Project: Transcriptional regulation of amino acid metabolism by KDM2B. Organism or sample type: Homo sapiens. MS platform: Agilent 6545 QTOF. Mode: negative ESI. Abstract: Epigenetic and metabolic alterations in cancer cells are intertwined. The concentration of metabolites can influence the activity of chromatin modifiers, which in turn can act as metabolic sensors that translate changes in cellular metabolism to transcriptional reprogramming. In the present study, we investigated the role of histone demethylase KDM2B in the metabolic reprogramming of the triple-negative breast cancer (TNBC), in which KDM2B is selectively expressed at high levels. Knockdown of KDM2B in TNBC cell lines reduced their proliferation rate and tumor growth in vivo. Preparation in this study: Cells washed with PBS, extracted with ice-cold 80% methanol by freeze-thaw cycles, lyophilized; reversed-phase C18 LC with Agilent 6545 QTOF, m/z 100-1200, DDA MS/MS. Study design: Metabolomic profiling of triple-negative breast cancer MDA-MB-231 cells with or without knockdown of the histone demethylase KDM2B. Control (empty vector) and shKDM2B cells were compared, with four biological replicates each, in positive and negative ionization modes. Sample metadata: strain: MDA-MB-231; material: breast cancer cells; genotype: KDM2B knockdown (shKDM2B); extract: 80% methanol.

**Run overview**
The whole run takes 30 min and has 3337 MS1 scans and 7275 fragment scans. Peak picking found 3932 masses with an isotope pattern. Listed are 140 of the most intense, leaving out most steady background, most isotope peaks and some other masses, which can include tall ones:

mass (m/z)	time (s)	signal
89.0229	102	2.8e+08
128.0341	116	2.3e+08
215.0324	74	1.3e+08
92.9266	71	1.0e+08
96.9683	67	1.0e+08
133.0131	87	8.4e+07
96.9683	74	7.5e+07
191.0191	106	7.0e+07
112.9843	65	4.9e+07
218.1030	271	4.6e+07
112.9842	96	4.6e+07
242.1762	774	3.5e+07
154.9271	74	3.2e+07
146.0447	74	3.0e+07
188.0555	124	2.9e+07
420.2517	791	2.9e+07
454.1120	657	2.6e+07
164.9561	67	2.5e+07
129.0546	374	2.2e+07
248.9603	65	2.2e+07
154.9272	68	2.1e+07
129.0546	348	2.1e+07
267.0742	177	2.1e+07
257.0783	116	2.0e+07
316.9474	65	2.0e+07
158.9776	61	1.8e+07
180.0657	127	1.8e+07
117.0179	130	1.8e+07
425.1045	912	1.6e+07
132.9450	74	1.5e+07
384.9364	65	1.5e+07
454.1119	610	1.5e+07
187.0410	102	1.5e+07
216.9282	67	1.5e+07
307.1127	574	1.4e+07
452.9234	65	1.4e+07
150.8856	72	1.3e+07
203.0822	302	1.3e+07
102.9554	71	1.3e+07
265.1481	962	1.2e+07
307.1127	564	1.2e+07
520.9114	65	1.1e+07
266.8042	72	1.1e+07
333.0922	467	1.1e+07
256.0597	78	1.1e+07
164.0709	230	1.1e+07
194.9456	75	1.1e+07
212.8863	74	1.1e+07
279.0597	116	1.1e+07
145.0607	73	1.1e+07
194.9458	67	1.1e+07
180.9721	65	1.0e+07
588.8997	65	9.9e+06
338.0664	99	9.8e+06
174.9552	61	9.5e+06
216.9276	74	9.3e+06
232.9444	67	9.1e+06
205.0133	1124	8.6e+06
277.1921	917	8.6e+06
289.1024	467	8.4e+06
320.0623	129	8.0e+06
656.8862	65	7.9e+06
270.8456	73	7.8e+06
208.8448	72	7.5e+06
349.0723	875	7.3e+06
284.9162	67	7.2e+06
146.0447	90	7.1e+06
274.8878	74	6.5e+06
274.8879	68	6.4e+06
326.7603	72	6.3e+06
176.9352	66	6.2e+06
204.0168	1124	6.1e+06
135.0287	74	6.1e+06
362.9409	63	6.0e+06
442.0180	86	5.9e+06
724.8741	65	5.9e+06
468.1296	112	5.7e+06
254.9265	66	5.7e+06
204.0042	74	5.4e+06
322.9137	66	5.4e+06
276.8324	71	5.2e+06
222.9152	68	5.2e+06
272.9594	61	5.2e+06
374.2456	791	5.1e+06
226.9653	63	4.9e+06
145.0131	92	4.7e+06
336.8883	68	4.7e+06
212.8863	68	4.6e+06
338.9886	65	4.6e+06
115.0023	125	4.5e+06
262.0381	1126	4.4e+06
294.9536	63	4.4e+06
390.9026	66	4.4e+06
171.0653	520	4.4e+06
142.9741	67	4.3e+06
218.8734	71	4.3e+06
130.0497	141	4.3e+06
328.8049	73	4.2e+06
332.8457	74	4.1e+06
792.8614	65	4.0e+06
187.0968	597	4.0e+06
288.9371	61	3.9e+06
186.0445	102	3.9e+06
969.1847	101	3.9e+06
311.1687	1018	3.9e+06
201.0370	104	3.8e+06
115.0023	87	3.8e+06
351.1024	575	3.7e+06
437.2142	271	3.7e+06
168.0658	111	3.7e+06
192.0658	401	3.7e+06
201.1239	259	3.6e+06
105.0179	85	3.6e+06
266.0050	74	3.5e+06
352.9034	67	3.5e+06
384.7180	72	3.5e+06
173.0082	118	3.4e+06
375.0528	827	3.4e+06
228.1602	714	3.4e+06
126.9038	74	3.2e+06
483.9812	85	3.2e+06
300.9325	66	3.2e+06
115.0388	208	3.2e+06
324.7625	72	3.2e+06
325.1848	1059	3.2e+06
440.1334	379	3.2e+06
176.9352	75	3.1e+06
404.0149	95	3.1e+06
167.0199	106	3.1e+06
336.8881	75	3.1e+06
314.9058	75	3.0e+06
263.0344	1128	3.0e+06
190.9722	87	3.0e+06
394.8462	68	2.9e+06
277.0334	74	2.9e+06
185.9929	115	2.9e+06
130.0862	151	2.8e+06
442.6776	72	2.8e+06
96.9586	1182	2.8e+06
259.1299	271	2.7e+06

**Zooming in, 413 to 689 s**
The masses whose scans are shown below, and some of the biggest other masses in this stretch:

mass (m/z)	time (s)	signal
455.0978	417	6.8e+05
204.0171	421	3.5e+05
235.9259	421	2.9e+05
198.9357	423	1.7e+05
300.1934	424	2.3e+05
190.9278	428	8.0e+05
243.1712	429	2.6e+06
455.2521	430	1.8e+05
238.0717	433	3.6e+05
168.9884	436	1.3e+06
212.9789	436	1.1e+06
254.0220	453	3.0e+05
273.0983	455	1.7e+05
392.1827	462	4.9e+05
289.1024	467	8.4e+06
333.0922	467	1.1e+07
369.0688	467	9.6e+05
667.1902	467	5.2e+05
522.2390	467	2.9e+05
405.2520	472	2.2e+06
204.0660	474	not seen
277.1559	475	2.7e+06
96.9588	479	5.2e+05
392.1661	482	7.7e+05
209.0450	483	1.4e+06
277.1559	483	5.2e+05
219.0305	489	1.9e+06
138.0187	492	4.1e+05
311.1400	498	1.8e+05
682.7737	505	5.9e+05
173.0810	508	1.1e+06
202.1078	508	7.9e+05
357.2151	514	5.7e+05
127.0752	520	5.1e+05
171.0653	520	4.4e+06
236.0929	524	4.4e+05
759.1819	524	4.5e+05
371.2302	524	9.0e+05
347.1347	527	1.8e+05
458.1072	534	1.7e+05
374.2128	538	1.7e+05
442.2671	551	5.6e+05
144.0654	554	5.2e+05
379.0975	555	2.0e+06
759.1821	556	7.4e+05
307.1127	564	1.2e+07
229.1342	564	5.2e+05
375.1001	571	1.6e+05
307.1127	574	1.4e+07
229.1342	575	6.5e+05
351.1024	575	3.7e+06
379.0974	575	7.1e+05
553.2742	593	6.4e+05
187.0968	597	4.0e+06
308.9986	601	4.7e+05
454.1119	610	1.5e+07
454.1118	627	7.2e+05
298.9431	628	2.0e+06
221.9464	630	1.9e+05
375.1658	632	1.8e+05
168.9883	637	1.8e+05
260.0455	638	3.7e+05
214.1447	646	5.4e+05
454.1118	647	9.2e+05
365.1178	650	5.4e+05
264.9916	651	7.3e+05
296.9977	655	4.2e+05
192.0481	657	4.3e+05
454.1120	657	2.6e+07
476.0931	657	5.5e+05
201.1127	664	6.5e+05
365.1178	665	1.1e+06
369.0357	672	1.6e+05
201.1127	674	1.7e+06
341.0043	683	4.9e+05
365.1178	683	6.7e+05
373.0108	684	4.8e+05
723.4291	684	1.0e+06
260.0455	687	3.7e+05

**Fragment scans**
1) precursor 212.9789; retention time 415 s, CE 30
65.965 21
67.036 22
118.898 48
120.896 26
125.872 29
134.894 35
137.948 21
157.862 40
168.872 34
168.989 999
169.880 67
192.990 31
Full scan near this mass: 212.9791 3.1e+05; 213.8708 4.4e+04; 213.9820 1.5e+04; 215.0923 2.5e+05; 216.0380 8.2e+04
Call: Reads as inorganic or metal-containing ion.

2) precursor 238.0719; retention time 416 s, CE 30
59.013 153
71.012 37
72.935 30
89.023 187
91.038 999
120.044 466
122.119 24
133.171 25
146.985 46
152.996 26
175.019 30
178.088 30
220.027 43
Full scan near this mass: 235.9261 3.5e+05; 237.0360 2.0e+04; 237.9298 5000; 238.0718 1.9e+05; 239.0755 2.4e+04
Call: Unknown.

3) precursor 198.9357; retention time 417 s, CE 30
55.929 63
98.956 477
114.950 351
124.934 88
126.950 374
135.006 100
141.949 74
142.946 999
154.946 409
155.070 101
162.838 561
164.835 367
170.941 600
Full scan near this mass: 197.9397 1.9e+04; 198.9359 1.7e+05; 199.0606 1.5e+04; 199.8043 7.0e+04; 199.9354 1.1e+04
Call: Reads as inorganic or metal-containing ion.

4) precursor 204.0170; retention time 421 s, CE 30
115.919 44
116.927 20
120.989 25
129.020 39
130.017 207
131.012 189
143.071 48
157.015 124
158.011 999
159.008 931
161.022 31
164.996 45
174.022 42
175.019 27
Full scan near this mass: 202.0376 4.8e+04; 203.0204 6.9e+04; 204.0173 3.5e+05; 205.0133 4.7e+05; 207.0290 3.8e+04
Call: Losses from the precursor: CH2O2 to 158.011, C2H2O3 to 130.017.

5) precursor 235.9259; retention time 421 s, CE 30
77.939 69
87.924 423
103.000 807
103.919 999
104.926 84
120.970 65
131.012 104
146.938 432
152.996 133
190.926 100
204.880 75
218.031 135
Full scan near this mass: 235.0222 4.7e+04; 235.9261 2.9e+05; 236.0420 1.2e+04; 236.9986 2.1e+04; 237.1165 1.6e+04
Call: Reads as inorganic or metal-containing ion.

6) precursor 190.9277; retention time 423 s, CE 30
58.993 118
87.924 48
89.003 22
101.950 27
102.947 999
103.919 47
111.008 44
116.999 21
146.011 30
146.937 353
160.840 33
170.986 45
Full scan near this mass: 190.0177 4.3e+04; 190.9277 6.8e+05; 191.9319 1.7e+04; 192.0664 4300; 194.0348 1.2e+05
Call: Reads as inorganic or metal-containing ion.

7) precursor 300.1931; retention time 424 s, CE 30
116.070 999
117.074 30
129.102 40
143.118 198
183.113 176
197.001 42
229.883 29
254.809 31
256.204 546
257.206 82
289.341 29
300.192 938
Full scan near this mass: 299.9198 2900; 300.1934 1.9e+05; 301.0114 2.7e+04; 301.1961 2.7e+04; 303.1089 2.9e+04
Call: Ion C14H26N3O4-, likely [M-H]- of C14H27N3O4; structure open.
Peaks: m/z 116.070 C5H10NO2- loss of C9H16N2O2; m/z 129.102 C6H13N2O- loss of C8H13NO3; m/z 143.118 C7H15N2O- loss of C7H11NO3; m/z 183.113 C9H15N2O2- loss of C5H11NO2; m/z 300.192 precursor
Possible structures for C14H27N3O4 [M-H]- (probability): Ile-Ala-Val, CCC(C)C(N)C(=O)NC(C)C(=O)NC(C(=O)O)C(C)C, p=0.17; Leu-Ala-Val, CC(C)CC(N)C(=O)NC(C)C(=O)NC(C(=O)O)C(C)C, p=0.04; not listed, p=0.79

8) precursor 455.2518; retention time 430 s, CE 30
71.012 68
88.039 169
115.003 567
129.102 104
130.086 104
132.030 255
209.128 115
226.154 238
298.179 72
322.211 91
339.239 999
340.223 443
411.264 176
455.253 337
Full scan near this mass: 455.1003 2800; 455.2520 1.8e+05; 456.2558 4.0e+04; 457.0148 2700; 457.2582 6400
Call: Ion C21H35N4O7-, likely [M-H]- of C21H36N4O7; structure open.
Peaks: m/z 88.039 C3H6NO2-; m/z 115.003 C4H3O4-; m/z 129.102 C6H13N2O-; m/z 130.086 C6H12NO2-; m/z 132.030 C4H6NO4-; m/z 209.128 C11H17N2O2-; m/z 226.154 C11H20N3O2-; m/z 298.179 C19H24NO2-; m/z 322.211 C17H28N3O3- loss of C4H7NO4; m/z 339.239 C17H31N4O3- loss of C4H4O4

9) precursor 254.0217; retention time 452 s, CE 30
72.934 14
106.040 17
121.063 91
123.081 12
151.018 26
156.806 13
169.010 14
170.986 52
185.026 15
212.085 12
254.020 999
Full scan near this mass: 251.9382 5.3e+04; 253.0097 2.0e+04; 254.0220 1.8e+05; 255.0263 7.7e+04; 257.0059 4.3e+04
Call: Not annotated.

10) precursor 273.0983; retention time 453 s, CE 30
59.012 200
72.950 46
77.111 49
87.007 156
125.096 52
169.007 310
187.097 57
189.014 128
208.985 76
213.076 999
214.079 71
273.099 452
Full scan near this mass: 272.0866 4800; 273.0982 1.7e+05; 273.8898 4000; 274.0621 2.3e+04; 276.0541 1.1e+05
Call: The ion is C12H17O7-.
Peaks: m/z 59.012 C2H3O2-; m/z 87.007 C3H3O3- loss of C9H14O4; m/z 125.096 C8H13O- loss of C4H4O6; m/z 187.097 C9H15O4- loss of C3H2O3; m/z 213.076 C10H13O5- loss of C2H4O2

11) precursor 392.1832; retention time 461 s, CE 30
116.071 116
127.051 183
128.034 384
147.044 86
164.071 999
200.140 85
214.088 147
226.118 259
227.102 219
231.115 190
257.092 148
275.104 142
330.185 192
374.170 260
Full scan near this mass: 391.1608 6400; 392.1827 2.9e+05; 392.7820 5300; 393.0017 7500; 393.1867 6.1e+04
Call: The ion is C19H26N3O6-.
Peaks: m/z 116.071 C5H10NO2-; m/z 127.051 C5H7N2O2-; m/z 128.034 C5H6NO3-; m/z 147.044 C9H7O2-; m/z 164.071 C9H10NO2-; m/z 226.118 C10H16N3O3- loss of C9H10O3; m/z 227.102 C10H15N2O4- loss of C9H11NO2; m/z 257.092 C14H13N2O3- loss of C5H13NO3; m/z 275.104 C17H13N3O-•; m/z 374.170 C19H24N3O5- loss of H2O

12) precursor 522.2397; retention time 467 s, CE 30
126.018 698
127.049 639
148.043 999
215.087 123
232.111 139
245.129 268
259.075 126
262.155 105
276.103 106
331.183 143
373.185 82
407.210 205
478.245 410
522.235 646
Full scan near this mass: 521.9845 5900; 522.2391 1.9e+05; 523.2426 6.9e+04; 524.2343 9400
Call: Ion C24H36N5O6S-, likely [M-H]- of C24H37N5O6S; structure open.
Peaks: m/z 126.018 C5H4NO3-; m/z 127.049 C5H7N2O2-; m/z 148.043 C5H10NO2S-; m/z 245.129 C14H17N2O2-; m/z 331.183 C19H27N2OS- loss of C5H9N3O5; m/z 373.185 C19H25N4O4- loss of C5H11NO2S; m/z 407.210 C20H31N4O3S- loss of C4H5NO3; m/z 478.245 C23H36N5O4S- loss of CO2; m/z 522.235 precursor
Possible structures for C24H37N5O6S [M-H]- (probability): CSCCC(NC(=O)C(CCC(N)=O)NC(=O)C(NC(=O)C(N)Cc1ccccc1)C(C)C)C(=O)O (in silico), p=0.19; not listed, p=0.81

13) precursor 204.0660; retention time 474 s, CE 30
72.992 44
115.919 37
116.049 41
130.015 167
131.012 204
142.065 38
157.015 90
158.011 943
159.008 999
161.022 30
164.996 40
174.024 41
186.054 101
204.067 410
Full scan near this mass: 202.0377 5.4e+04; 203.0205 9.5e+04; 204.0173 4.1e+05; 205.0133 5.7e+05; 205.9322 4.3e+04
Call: [M-H]- of C11H11NO3: Indolelactic acid, O=C(O)C(O)Cc1c[nH]c2ccccc12.
Peaks: m/z 72.992 C2HO3- loss of C9H9N; m/z 186.054 C11H8NO2- loss of H2O; m/z 204.067 precursor
Possible structures for C11H11NO3 [M-H]- (probability): Indolelactic acid, O=C(O)C(O)Cc1c[nH]c2ccccc12, p=0.90; not listed, p=0.10

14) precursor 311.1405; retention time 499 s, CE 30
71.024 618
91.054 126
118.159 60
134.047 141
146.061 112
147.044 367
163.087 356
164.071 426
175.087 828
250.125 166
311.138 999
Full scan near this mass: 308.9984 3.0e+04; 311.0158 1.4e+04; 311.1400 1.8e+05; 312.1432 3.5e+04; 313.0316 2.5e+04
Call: The ion is C18H19N2O3-. Class: Carboxylic acids and derivatives.
Peaks: m/z 91.054 C7H7-; m/z 134.047 C7H6N2O-•; m/z 147.044 C9H7O2- loss of C9H12N2O; m/z 163.087 C9H11N2O- loss of C9H8O2; m/z 164.071 C9H10NO2- loss of C9H9NO; m/z 175.087 C10H11N2O- loss of C8H8O2; m/z 311.138 precursor

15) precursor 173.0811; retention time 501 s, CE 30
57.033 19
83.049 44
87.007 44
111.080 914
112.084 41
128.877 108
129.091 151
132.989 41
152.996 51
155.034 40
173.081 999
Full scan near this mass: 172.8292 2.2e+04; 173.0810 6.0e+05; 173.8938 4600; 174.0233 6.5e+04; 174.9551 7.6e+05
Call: [M-H]- of Suberic acid (C8H14O4); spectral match. O=C(O)CCCCCCC(=O)O Shorthand FA 8:1;O2. Stereochemistry is not determined.
Peaks: m/z 83.049 C5H7O- loss of C3H6O3; m/z 129.091 C7H13O2- loss of CO2; m/z 173.081 precursor

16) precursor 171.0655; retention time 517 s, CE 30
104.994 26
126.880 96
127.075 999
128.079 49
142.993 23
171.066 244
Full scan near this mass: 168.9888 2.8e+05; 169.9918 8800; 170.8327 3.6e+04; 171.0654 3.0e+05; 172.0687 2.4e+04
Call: Ion C8H11O4-, likely [M-H]- of C8H12O4; structure open.
Peaks: m/z 127.075 C7H11O2- loss of CO2; m/z 171.066 precursor
Possible structures for C8H12O4 [M-H]- (probability): 1,4-Cyclohexanedicarboxylic acid, O=C(O)C1CCC(C(=O)O)CC1, p=0.31; 1,3-Cyclohexanedicarboxylic acid, O=C(O)C1CCCC(C(=O)O)C1, p=0.06; cyclohexane-1,1-dicarboxylic acid, O=C(O)C1(C(=O)O)CCCCC1, p=0.05; 1,2-Cyclohexanedicarboxylic acid, O=C(O)C1CCCCC1C(=O)O, p=0.04; not listed, p=0.54

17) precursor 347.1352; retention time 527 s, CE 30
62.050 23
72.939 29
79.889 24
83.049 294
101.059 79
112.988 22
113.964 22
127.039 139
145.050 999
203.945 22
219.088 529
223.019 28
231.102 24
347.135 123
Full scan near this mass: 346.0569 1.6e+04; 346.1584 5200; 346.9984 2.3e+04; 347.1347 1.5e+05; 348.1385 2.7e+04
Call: The ion is C15H23O9-.
Peaks: m/z 83.049 C5H7O-; m/z 101.059 C5H9O2-; m/z 127.039 C6H7O3-; m/z 145.050 C6H9O4-; m/z 347.135 precursor

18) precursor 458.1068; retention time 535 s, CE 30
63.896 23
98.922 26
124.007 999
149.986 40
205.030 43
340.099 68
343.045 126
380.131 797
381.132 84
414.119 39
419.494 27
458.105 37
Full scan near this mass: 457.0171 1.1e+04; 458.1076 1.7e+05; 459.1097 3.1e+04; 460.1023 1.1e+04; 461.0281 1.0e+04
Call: Tentative formulas, best first: C19H25NO8PS-, score 0.16.

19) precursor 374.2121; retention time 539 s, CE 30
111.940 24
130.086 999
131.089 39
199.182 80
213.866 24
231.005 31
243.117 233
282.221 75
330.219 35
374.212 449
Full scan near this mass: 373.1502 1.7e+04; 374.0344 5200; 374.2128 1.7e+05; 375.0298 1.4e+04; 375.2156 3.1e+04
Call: The ion is C17H32N3O4S-.
Peaks: m/z 130.086 C6H12NO2-; m/z 374.212 precursor

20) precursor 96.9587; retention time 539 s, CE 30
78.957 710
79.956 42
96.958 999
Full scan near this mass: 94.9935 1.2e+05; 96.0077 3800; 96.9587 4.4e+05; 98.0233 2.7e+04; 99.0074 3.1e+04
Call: Reads as inorganic or metal-containing ion.

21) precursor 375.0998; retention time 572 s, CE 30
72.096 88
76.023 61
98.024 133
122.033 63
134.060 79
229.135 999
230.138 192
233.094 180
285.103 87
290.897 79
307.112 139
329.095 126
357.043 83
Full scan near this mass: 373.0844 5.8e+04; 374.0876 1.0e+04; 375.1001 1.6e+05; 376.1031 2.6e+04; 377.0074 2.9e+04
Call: Ion formula probably C16H20N2NaO5S-. This ion alone may not settle the call.

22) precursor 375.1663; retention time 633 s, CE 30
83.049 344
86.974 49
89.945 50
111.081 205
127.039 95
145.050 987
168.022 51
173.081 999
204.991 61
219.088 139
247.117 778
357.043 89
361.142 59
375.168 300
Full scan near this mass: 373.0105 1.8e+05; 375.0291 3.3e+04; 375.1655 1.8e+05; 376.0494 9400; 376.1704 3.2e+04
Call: The ion is C17H27O9-.
Peaks: m/z 83.049 C5H7O-; m/z 111.081 C7H11O-; m/z 127.039 C6H7O3-; m/z 145.050 C6H9O4-; m/z 173.081 C8H13O4-; m/z 247.117 C11H19O6- loss of C6H8O3; m/z 375.168 precursor

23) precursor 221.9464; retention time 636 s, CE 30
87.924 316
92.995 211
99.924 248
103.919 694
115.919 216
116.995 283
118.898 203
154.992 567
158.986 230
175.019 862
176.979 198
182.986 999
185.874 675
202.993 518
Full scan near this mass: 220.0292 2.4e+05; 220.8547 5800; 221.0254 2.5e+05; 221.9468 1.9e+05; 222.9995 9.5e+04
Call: Reads as inorganic or metal-containing ion.

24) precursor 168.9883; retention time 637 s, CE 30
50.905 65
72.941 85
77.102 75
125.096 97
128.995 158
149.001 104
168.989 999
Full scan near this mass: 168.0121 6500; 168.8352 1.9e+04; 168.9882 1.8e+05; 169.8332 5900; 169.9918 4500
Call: Reads as inorganic or metal-containing ion. This scan alone may not settle the call.

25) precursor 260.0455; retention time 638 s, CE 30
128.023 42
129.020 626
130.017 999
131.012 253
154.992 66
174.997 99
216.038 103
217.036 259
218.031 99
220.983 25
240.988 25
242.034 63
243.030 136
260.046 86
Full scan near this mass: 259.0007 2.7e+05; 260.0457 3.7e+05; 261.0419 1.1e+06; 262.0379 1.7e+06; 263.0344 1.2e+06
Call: No annotation.

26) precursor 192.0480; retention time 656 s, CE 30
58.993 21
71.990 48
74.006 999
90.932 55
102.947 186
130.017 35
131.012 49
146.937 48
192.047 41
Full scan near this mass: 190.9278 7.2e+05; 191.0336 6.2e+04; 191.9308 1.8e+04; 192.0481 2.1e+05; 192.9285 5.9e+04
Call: Tentative formulas, best first: C10H10NOS-, score 0.17.

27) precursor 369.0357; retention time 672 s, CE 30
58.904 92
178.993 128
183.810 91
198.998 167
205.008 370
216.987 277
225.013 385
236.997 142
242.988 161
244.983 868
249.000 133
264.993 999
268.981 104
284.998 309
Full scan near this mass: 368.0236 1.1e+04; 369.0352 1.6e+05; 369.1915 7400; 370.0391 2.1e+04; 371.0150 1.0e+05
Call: Tentative formulas, best first: C9H13N4O10S-, score 0.16.

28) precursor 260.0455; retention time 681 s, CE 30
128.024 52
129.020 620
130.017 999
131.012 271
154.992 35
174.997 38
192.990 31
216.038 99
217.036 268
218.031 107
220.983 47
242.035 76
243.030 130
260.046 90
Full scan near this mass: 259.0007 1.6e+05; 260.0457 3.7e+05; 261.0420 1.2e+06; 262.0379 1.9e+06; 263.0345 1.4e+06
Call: No confident match or formula.

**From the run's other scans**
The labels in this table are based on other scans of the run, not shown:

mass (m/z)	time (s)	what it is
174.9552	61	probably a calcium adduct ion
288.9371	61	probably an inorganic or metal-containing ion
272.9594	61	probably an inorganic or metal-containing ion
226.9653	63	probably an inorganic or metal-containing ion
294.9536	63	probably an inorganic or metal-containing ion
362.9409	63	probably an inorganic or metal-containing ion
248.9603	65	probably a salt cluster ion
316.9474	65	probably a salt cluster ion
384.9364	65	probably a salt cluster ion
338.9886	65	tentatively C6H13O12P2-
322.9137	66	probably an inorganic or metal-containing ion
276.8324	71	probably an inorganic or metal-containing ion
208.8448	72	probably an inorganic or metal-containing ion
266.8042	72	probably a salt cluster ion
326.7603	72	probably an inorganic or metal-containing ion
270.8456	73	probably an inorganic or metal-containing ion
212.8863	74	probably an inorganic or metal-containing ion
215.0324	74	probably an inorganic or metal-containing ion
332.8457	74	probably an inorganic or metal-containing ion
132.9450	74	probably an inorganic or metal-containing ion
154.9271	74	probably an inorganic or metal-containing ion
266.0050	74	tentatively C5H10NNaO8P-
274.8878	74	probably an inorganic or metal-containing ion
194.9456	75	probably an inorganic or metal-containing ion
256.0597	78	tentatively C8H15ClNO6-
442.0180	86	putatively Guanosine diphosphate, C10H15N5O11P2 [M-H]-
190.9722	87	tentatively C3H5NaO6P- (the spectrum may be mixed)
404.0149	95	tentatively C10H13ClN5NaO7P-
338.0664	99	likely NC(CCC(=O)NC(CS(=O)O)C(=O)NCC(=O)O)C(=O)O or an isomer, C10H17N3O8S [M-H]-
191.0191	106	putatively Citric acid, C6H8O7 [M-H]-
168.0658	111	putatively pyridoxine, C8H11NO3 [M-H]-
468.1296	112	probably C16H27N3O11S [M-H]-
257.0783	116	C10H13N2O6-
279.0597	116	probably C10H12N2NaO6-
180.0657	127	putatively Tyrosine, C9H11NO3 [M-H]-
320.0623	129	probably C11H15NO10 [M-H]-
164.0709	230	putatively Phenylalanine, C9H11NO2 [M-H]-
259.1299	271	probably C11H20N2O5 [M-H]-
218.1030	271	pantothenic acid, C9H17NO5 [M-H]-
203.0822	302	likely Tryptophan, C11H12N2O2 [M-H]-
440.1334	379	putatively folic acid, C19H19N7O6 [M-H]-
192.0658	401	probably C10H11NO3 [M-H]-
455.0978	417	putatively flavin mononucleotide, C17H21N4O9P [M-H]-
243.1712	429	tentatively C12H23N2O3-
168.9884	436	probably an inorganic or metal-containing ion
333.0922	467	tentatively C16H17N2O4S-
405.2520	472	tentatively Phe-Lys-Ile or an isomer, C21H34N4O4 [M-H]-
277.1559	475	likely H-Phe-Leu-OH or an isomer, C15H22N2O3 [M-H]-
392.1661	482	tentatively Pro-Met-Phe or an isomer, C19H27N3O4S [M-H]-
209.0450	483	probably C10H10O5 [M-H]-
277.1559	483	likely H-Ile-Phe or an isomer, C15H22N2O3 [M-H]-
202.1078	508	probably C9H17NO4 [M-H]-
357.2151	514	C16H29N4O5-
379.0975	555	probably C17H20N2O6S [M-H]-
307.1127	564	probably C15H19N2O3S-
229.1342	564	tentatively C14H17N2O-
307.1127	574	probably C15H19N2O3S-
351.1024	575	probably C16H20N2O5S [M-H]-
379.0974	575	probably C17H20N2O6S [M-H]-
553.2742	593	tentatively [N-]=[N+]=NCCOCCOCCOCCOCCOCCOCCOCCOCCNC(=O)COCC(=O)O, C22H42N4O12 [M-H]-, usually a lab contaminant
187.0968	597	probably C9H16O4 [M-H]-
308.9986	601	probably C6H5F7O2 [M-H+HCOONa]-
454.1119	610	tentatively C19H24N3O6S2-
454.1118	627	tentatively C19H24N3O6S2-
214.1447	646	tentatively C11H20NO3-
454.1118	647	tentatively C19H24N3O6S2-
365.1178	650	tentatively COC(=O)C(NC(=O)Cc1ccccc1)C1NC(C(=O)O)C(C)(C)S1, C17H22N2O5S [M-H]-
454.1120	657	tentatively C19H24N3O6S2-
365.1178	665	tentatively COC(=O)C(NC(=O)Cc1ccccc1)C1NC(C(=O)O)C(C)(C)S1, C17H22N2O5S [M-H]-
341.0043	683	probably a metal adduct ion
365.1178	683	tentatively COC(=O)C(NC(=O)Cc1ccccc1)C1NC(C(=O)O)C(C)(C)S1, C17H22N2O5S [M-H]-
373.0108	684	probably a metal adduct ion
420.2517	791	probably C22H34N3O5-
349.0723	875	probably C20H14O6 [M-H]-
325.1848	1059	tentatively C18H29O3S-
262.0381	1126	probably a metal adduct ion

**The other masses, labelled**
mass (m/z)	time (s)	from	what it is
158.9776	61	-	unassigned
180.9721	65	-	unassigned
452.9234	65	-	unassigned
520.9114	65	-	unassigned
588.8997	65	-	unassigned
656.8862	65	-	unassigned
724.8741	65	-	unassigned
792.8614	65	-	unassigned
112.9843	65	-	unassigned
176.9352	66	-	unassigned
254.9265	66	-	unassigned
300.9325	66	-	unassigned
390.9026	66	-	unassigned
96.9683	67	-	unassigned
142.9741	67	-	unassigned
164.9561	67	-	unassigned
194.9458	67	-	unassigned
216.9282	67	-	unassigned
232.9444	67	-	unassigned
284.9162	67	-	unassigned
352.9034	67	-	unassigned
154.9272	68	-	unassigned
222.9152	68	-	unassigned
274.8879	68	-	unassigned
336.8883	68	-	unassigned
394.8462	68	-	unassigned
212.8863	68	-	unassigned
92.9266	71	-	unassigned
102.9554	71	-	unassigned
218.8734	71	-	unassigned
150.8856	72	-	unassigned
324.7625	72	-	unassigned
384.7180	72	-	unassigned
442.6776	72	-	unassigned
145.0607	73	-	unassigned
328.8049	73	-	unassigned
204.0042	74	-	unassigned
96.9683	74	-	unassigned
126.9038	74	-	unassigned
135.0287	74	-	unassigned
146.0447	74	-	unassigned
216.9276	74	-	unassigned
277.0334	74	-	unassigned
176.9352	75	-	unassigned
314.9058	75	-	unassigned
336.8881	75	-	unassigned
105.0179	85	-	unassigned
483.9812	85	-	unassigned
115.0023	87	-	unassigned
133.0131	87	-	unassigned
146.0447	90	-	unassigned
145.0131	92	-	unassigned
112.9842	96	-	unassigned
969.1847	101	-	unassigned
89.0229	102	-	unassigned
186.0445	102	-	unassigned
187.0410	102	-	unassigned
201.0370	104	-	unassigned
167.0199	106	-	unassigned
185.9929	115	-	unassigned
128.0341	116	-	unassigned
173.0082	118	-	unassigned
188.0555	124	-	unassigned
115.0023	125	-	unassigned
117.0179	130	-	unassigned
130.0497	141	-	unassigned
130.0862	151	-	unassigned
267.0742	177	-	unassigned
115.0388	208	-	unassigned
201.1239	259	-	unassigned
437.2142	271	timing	probably [2M-H]- of the molecule that gives 218.1030 (pantothenic acid)
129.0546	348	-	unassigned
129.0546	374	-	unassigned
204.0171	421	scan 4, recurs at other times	unassigned (perhaps background, or a peak's tail)
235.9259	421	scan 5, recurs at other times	probably an inorganic or metal-containing ion (perhaps background, or a peak's tail)
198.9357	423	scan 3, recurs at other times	probably an inorganic or metal-containing ion (perhaps background, or a peak's tail)
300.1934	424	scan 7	probably C14H27N3O4 [M-H]-
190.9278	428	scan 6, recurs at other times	probably an inorganic or metal-containing ion (perhaps background, or a peak's tail)
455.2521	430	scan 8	probably C21H36N4O7 [M-H]-
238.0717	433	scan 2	unassigned
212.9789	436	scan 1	probably an inorganic or metal-containing ion
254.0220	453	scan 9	unassigned
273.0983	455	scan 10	C12H17O7-
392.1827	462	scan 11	C19H26N3O6-
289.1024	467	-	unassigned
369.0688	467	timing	probably [M+Cl]- of the molecule that gives 333.0922 (tentatively C16H18N2O4S)
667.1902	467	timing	probably [2M-H]- of the molecule that gives 333.0922 (tentatively C16H18N2O4S)
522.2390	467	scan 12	probably C24H37N5O6S [M-H]-
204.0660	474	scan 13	Indolelactic acid, C11H11NO3 [M-H]- (not in the survey scan, so doubtful)
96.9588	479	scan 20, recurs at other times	probably an inorganic or metal-containing ion (perhaps background, or a peak's tail)
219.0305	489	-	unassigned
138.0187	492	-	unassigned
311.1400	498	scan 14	C18H19N2O3-
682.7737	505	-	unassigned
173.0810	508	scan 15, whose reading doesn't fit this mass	unassigned
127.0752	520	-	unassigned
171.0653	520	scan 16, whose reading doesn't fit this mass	unassigned
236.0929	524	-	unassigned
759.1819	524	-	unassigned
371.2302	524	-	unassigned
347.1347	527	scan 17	C15H23O9-
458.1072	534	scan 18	unassigned
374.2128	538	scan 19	C17H32N3O4S-
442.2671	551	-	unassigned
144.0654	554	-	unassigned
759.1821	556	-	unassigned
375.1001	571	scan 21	tentatively C16H20N2NaO5S-
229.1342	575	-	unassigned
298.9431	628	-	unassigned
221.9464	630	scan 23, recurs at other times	probably an inorganic or metal-containing ion (perhaps background, or a peak's tail)
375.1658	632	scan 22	C17H27O9-
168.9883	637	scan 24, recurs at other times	probably an inorganic or metal-containing ion (perhaps background, or a peak's tail)
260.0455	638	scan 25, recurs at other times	unassigned (perhaps background, or a peak's tail)
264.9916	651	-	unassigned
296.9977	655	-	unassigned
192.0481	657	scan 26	unassigned
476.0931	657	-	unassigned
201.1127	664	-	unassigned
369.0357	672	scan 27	unassigned
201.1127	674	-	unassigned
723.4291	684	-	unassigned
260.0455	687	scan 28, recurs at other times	unassigned (perhaps background, or a peak's tail)
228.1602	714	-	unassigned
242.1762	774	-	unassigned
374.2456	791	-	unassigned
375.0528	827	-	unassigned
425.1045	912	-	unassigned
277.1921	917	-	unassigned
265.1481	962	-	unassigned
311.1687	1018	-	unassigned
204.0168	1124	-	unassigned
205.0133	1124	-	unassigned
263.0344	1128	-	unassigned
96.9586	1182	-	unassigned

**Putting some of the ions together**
- At 271 s, 2 masses probably come from one molecule, pantothenic acid (C9H17NO5): 218.1030 [M-H]- and 437.2142 [2M-H]-.
- At 467 s, 3 masses probably come from one molecule, C16H18N2O4S: 333.0922 [M-H]-, 369.0688 [M+Cl]- and 667.1902 [2M-H]-.